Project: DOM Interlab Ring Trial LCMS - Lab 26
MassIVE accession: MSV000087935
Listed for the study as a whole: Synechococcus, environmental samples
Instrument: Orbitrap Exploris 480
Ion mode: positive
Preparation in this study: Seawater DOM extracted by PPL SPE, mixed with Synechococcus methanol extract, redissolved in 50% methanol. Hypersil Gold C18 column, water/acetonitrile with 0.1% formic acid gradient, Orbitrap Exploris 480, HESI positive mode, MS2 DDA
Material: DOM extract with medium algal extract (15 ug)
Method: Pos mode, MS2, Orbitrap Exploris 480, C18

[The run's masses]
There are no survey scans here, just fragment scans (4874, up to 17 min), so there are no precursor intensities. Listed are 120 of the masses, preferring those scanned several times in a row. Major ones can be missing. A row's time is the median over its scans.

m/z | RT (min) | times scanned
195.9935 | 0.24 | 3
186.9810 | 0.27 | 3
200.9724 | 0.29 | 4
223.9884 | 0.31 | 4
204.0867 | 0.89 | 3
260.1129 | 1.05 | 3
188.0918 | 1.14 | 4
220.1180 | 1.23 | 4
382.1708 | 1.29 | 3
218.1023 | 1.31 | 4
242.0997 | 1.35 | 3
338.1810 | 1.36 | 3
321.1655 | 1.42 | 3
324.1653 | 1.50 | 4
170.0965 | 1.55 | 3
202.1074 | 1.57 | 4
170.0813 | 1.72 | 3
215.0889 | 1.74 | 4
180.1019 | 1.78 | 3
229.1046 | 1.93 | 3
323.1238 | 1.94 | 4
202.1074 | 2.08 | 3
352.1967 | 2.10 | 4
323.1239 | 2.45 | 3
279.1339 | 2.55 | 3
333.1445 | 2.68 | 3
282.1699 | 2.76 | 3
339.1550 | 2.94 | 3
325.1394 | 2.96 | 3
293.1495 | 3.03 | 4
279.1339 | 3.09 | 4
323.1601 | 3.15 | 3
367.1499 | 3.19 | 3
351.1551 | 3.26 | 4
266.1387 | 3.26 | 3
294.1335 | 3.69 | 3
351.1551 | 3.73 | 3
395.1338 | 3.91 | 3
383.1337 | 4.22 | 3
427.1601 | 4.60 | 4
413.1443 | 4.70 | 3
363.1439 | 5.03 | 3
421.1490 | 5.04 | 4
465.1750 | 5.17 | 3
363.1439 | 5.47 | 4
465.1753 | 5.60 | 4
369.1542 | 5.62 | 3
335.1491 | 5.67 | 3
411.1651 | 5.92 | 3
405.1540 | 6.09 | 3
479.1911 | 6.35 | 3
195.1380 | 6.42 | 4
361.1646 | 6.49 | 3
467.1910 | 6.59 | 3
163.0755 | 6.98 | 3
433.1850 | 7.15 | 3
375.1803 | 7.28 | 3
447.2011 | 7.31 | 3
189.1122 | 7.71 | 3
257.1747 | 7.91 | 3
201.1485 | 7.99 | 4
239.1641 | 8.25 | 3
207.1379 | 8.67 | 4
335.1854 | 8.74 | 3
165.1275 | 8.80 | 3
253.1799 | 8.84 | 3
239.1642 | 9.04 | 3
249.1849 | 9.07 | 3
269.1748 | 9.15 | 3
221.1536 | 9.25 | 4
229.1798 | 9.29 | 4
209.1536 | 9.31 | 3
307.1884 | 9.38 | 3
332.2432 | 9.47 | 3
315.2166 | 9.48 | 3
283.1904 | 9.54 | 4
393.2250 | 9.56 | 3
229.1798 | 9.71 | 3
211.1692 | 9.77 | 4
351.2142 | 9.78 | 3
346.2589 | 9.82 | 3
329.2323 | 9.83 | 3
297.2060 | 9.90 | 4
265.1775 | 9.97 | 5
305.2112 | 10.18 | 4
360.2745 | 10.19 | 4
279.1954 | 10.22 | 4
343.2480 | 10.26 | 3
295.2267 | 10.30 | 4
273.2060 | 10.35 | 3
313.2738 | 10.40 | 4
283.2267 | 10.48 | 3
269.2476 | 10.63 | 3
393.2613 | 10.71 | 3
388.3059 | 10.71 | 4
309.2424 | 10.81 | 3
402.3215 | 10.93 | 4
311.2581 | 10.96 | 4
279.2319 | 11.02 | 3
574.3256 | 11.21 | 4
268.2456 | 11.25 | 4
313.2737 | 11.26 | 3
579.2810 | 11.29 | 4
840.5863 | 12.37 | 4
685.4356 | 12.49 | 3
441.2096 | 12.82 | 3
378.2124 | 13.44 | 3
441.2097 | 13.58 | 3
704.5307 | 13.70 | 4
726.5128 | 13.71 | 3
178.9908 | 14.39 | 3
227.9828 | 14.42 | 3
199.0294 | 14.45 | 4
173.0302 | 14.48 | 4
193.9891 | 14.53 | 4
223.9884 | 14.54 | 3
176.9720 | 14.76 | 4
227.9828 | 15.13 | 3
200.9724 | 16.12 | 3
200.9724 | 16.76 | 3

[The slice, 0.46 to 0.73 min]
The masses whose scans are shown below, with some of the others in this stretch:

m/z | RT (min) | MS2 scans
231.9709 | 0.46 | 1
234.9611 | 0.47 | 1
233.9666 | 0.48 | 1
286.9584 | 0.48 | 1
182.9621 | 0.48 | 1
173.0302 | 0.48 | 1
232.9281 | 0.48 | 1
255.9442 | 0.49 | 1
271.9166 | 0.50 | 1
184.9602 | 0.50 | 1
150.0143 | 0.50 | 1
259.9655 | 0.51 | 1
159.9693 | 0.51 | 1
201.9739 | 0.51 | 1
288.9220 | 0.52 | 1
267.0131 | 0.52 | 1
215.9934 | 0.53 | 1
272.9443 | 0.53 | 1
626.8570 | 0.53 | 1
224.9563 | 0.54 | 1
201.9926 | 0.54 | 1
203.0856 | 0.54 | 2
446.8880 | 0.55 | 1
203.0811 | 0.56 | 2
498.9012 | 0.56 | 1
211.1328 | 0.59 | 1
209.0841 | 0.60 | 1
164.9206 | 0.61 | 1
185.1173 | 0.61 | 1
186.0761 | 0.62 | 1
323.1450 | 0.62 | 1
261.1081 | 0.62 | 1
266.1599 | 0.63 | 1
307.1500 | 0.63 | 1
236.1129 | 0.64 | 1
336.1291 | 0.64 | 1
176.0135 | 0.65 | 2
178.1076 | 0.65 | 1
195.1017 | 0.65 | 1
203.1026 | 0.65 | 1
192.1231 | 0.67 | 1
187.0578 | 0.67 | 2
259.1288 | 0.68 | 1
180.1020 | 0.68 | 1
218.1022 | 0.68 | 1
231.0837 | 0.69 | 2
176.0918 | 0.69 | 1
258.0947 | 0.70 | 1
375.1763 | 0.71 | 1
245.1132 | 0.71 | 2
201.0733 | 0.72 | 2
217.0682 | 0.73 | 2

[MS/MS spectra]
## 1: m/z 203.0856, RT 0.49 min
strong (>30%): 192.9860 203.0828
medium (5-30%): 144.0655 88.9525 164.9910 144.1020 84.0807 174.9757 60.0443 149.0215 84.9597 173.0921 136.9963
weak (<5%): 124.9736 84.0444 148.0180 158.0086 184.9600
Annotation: By mass alone: 144.1020 C7H14NO2+, 84.0807 C5H10N+, 60.0443 C2H6NO+.

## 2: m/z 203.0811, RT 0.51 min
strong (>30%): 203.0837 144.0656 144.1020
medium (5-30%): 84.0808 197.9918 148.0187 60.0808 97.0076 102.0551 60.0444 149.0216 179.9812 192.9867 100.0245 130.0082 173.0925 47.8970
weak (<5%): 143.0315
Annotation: By mass alone: 102.0551 C4H8NO2+, 84.0808 C5H10N+, 60.0808 C3H10N+, 60.0444 C2H6NO+. Commonly read as 84.0808 (lysine or pipecolate immonium), though other structures fit.

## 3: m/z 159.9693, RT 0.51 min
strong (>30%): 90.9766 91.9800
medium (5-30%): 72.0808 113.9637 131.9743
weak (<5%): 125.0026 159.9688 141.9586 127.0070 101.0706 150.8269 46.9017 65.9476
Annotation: Likely inorganic or metal-containing ion. (p = 0.80)

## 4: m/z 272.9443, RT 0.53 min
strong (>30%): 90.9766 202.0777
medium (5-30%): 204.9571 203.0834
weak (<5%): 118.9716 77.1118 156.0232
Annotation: Likely inorganic or metal-containing ion. (p = 0.80)

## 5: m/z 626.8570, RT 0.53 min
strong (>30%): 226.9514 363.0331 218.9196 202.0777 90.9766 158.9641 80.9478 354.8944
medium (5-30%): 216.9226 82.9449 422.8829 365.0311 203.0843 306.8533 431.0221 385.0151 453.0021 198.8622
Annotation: Likely inorganic or metal-containing ion. (p = 0.65)

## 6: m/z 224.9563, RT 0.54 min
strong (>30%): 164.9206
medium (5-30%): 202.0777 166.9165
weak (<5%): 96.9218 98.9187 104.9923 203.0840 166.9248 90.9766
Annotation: Likely inorganic or metal-containing ion. (p = 0.80)

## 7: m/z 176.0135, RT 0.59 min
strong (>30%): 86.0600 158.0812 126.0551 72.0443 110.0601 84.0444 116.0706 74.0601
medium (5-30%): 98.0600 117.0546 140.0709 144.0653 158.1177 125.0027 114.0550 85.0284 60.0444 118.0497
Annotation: By mass alone: 85.0284 C4H5O2+, 84.0444 C4H6NO+, 72.0443 C3H6NO+, 60.0444 C2H6NO+. Commonly read as 84.0444 (glutamate or glutamine fragment), though other structures fit.

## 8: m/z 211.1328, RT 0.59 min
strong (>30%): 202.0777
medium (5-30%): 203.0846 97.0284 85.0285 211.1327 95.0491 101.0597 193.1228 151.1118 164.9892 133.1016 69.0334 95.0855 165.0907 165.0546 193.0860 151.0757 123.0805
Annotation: Ion formula C12H19O3+; adduct and structure open.

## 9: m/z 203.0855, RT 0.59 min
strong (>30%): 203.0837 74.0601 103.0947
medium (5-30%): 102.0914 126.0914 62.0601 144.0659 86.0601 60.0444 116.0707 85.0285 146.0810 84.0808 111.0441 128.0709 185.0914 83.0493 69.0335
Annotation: By mass alone: 128.0709 C6H10NO2+, 126.0914 C7H12NO+, 116.0707 C5H10NO2+, 111.0441 C6H7O2+, 102.0914 C5H12NO+, 86.0601 C4H8NO+, 85.0285 C4H5O2+, 84.0808 C5H10N+, 83.0493 C5H7O+, 74.0601 C3H8NO+, 69.0335 C4H5O+, 62.0601 C2H8NO+, 60.0444 C2H6NO+. Commonly read as 84.0808 (lysine or pipecolate immonium), though other structures fit.

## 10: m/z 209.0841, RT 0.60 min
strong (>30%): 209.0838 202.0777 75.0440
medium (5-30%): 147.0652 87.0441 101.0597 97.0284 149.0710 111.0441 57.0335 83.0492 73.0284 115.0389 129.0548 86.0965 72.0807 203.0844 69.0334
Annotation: By mass alone: 147.0652 C6H11O4+, 101.0597 C5H9O2+, 87.0441 C4H7O2+, 75.0440 C3H7O2+, 73.0284 C3H5O2+, 57.0335 C3H5O+.

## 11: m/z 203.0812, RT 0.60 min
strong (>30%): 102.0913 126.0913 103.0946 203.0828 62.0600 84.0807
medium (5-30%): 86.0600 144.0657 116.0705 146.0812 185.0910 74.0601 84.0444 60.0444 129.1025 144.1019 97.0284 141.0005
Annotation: By mass alone: 129.1025 C6H13N2O+, 126.0913 C7H12NO+, 97.0284 C5H5O2+, 84.0444 C4H6NO+, 62.0600 C2H8NO+.

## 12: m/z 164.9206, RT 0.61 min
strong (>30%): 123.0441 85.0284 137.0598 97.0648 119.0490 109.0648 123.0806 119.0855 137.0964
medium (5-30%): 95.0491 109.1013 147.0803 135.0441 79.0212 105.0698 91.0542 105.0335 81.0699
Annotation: Unknown.

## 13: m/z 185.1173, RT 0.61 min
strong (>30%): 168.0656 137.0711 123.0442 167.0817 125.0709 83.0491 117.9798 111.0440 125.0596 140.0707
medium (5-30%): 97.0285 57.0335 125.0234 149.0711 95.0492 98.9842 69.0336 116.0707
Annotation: By mass alone: 140.0707 C7H10NO2+, 125.0709 C6H9N2O+, 125.0596 C7H9O2+, 116.0707 C5H10NO2+, 111.0440 C6H7O2+, 97.0285 C5H5O2+, 95.0492 C6H7O+, 83.0491 C5H7O+, 69.0336 C4H5O+, 57.0335 C3H5O+.

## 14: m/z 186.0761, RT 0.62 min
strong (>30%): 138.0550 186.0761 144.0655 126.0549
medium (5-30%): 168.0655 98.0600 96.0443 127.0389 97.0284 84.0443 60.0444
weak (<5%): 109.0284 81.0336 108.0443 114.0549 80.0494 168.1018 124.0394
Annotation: Ion formula C8H12NO4+; adduct and structure open. (p = 1.00). Class: Organooxygen compounds.
Fragment ions:
- 186.0761: C8H12NO4+ precursor
- 168.0655: C8H10NO3+ (H2O lost)
- 144.0655: C6H10NO3+ (C2H2O lost)
- 138.0550: C7H8NO2+ (CH4O2 lost)
- 127.0389: C6H7O3+ (C2H5NO lost)
- 126.0549: C6H8NO2+ (C2H4O2 lost)
- 109.0284: C6H5O2+ (C2H7NO2 lost)
- 98.0600: C5H8NO+ (C3H4O3 lost)
- 97.0284: C5H5O2+ (C3H7NO2 lost)
- 96.0443: C5H6NO+ (C3H6O3 lost)
- 84.0443: C4H6NO+
- 60.0444: C2H6NO+

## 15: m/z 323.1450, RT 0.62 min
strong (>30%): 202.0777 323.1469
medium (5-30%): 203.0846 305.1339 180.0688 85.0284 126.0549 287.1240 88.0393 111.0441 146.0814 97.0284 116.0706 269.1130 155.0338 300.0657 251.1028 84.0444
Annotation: Ion formula probably C12H23N2O8+. This scan alone may not settle the call.

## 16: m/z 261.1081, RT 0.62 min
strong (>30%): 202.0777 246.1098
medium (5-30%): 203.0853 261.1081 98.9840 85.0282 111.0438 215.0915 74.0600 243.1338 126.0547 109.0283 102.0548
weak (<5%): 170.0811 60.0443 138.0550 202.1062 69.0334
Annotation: By mass alone: 126.0547 C6H8NO2+, 111.0438 C6H7O2+, 109.0283 C6H5O2+, 102.0548 C4H8NO2+, 85.0282 C4H5O2+, 74.0600 C3H8NO+.

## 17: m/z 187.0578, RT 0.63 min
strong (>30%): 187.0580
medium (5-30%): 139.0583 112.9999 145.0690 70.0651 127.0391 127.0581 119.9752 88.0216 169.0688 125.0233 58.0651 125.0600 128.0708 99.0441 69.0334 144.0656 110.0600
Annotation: By mass alone: 110.0600 C6H8NO+.

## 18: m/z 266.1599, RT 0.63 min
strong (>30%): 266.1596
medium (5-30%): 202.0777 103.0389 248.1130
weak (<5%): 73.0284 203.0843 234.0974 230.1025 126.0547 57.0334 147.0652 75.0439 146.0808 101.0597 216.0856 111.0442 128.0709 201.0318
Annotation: By mass alone: 147.0652 C6H11O4+, 103.0389 C4H7O3+, 75.0439 C3H7O2+, 73.0284 C3H5O2+, 57.0334 C3H5O+.

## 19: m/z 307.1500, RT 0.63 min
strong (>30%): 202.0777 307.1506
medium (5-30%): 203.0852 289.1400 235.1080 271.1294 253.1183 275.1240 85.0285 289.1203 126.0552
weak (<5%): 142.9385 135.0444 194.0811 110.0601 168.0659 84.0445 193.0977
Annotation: Neutral losses: H2O to 289.1400, 2 H2O to 271.1294. By mass alone: 126.0552 C6H8NO2+, 85.0285 C4H5O2+.

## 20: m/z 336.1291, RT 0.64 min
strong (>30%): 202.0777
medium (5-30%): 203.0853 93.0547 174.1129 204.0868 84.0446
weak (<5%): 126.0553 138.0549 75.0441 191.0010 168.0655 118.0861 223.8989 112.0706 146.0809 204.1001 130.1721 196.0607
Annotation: By mass alone: 174.1129 C8H16NO3+, 93.0547 C3H9O3+, 84.0446 C4H6NO+.

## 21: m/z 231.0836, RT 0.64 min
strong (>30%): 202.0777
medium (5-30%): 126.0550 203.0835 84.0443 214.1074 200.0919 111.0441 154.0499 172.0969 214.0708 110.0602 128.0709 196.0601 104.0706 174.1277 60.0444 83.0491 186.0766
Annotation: Ion formula probably C8H16NaO6+. This spectrum alone may not be enough to confirm it. Much of the strong signal is not assigned to this ion.

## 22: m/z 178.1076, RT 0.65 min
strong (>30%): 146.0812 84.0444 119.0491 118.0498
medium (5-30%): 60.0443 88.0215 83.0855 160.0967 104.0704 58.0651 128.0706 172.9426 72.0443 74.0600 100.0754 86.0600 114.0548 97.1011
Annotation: Ion C7H16NO4+, likely [M+H]+ of C7H15NO4; structure open. (p = 0.85).
Fragment ions:
- 160.0967: C7H14NO3+ (H2O lost)
- 146.0812: C6H12NO3+ (CH4O lost)
- 128.0706: C6H10NO2+
- 118.0498: C4H8NO3+ (C3H8O lost)
- 114.0548: C5H8NO2+
- 104.0704: C4H10NO2+ (C3H6O2 lost)
- 100.0754: C5H10NO+ (C2H6O3 lost)
- 86.0600: C4H8NO+ (C3H8O3 lost)
- 84.0444: C4H6NO+
- 83.0855: C6H11+ (CH5NO4 lost)
- 74.0600: C3H8NO+
- 72.0443: C3H6NO+
- 60.0443: C2H6NO+
- 58.0651: C3H8N+

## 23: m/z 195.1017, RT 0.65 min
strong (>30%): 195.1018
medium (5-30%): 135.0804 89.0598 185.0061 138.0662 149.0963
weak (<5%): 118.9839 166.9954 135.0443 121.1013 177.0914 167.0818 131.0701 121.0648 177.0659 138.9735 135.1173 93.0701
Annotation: Ion C11H15O3+, likely [M+H]+ of C11H14O3; structure open. (p = 0.95).
Fragment ions:
- 195.1018: C11H15O3+ precursor
- 177.0914: C11H13O2+ (H2O lost)
- 149.0963: C10H13O+ (CH2O2 lost)
- 135.0804: C9H11O+ (C2H4O2 lost)
- 135.0443: C8H7O2+ (C3H8O lost)
- 131.0701: C6H11O3+ (C5H4 lost)
- 121.1013: C9H13+ (C2H2O3 lost)
- 121.0648: C8H9O+ (C3H6O2 lost)
- 93.0701: C7H9+

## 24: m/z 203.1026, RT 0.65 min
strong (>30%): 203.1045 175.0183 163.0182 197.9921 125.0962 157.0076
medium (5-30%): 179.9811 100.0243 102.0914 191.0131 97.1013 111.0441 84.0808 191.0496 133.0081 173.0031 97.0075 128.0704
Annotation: Ion formula C8H15N2O4+; adduct and structure open. This ion alone may not settle the call.

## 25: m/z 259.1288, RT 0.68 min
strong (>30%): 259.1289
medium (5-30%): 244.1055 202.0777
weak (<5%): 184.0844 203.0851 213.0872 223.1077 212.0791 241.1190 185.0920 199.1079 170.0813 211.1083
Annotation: Ion formula C11H19N2O5+; adduct and structure open. This ion alone may not settle the call. (p = 0.98).
Fragment ions:
- 259.1289: C11H19N2O5+ precursor
- 244.1055: C10H16N2O5+•
- 241.1190: C11H17N2O4+ (H2O lost)
- 223.1077: C11H15N2O3+ (2 H2O lost)
- 213.0872: C9H13N2O4+ (C2H6O lost)
- 199.1079: C9H15N2O3+ (C2H4O2 lost)
- 185.0920: C8H13N2O3+ (C3H6O2 lost)
- 184.0844: C8H12N2O3+•
- 170.0813: C8H12NO3+ (C3H7NO2 lost)

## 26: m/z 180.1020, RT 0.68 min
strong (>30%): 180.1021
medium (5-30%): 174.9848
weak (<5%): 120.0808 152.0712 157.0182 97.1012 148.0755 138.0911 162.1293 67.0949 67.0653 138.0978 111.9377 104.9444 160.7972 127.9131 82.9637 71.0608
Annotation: Ion C10H14NO2+, likely [M+H]+ of C10H13NO2; structure open.

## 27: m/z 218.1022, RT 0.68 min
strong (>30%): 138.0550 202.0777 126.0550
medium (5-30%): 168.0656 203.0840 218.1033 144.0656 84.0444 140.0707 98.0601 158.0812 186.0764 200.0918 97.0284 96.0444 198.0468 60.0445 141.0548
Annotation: Ion formula C9H16NO5+; adduct and structure open. (p = 1.00).
Fragment ions:
- 218.1033: C9H16NO5+ precursor
- 200.0918: C9H14NO4+ (H2O lost)
- 186.0764: C8H12NO4+ (CH4O lost)
- 168.0656: C8H10NO3+
- 158.0812: C7H12NO3+ (C2H4O2 lost)
- 144.0656: C6H10NO3+ (C3H6O2 lost)
- 141.0548: C7H9O3+ (C2H7NO2 lost)
- 140.0707: C7H10NO2+ (C2H6O3 lost)
- 138.0550: C7H8NO2+
- 126.0550: C6H8NO2+ (C3H8O3 lost)
- 98.0601: C5H8NO+
- 97.0284: C5H5O2+
- 96.0444: C5H6NO+
- 84.0444: C4H6NO+
- 60.0445: C2H6NO+
Candidates, with the chance of each:
- COC1C(O)C(CO)OC(O)C1NC(C)=O as [M+H-H2O]+, p=0.13
- Methyl 2-acetamido-2-deoxy-glucopyranoside, COC1OC(CO)C(O)C(O)C1NC(C)=O as [M+H-H2O]+, p=0.06
- COCC1OC(O)C(NC(C)=O)C(O)C1O as [M+H-H2O]+, p=0.06
- COC1C(CO)OC(O)C(NC(C)=O)C1O as [M+H-H2O]+, p=0.05
- COC1C2COC(O2)C(NC(C)=O)C1O as [M+H]+, p=0.05
- none of these, p=0.65

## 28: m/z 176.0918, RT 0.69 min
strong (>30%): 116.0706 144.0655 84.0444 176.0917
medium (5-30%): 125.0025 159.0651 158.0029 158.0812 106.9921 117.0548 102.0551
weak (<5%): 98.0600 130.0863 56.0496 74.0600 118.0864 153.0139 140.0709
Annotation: [M+H]+ of C7H13NO4; best candidate, uncertain: dimethyl 2-aminopentanedioate, COC(=O)CCC(N)C(=O)OC. (p = 0.68). Class: Carboxylic acids and derivatives.
Fragment ions:
- 176.0917: C7H14NO4+ precursor
- 159.0651: C7H11O4+ (NH3 lost)
- 158.0812: C7H12NO3+ (H2O lost)
- 144.0655: C6H10NO3+ (CH4O lost)
- 130.0863: C6H12NO2+ (CH2O2 lost)
- 117.0548: C5H9O3+ (C2H5NO lost)
- 116.0706: C5H10NO2+ (C2H4O2 lost)
- 102.0551: C4H8NO2+ (C3H6O2 lost)
- 98.0600: C5H8NO+ (C2H6O3 lost)
- 84.0444: C4H6NO+ (C3H8O3 lost)
Candidates for C7H13NO4 [M+H]+, with the chance of each:
- dimethyl 2-aminopentanedioate, COC(=O)CCC(N)C(=O)OC, p=0.68
- none of these, p=0.32

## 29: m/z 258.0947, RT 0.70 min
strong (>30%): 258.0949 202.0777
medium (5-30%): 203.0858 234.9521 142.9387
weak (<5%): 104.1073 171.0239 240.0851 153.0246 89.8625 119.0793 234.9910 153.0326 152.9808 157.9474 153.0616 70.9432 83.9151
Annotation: Ion formula C9H17NNaO6+; adduct and structure open. This ion alone may not settle the call.

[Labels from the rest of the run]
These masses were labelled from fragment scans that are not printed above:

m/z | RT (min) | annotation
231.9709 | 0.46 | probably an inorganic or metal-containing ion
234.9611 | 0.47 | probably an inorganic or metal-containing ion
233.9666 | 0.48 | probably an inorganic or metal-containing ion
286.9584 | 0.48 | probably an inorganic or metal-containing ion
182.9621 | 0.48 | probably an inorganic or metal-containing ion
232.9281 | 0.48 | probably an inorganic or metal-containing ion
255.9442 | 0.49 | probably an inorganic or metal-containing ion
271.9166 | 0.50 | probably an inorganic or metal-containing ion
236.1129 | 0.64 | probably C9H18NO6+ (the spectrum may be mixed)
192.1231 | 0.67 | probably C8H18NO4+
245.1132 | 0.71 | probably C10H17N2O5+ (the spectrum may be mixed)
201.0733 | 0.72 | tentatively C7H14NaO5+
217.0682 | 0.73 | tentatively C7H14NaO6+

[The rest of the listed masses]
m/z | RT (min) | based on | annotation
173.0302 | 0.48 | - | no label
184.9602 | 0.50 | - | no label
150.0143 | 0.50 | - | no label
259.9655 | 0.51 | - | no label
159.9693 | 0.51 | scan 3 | probably an inorganic or metal-containing ion
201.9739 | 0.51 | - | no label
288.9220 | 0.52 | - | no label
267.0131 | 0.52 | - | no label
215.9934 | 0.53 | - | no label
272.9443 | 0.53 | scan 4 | probably an inorganic or metal-containing ion
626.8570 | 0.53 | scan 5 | probably an inorganic or metal-containing ion
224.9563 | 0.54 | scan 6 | probably an inorganic or metal-containing ion
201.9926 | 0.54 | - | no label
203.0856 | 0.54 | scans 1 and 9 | no label
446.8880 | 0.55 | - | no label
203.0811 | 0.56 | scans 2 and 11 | no label
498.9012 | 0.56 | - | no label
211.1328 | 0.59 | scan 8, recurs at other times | probably C12H19O3+ (perhaps background, or a peak's tail)
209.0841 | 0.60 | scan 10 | no label
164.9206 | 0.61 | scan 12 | no label
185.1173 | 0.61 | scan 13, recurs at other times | no label (perhaps background, or a peak's tail)
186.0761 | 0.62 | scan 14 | C8H12NO4+
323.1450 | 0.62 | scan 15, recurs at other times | tentatively C12H23N2O8+ (perhaps background, or a peak's tail)
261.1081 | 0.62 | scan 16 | no label
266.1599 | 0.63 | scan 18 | no label
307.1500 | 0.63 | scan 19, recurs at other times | no label (perhaps background, or a peak's tail)
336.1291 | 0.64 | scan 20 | no label
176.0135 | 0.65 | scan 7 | no label
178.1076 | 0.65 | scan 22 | probably C7H15NO4 [M+H]+
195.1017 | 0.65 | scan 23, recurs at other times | probably C11H14O3 [M+H]+ (perhaps background, or a peak's tail)
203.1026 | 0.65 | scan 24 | probably C8H15N2O4+
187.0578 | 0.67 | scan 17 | no label
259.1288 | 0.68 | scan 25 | probably C11H19N2O5+
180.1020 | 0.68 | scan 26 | probably C10H13NO2 [M+H]+
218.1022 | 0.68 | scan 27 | C9H16NO5+
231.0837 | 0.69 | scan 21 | tentatively C8H16NaO6+ (the spectrum may be mixed)
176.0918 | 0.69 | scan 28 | tentatively dimethyl 2-aminopentanedioate, C7H13NO4 [M+H]+
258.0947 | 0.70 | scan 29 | probably C9H17NNaO6+
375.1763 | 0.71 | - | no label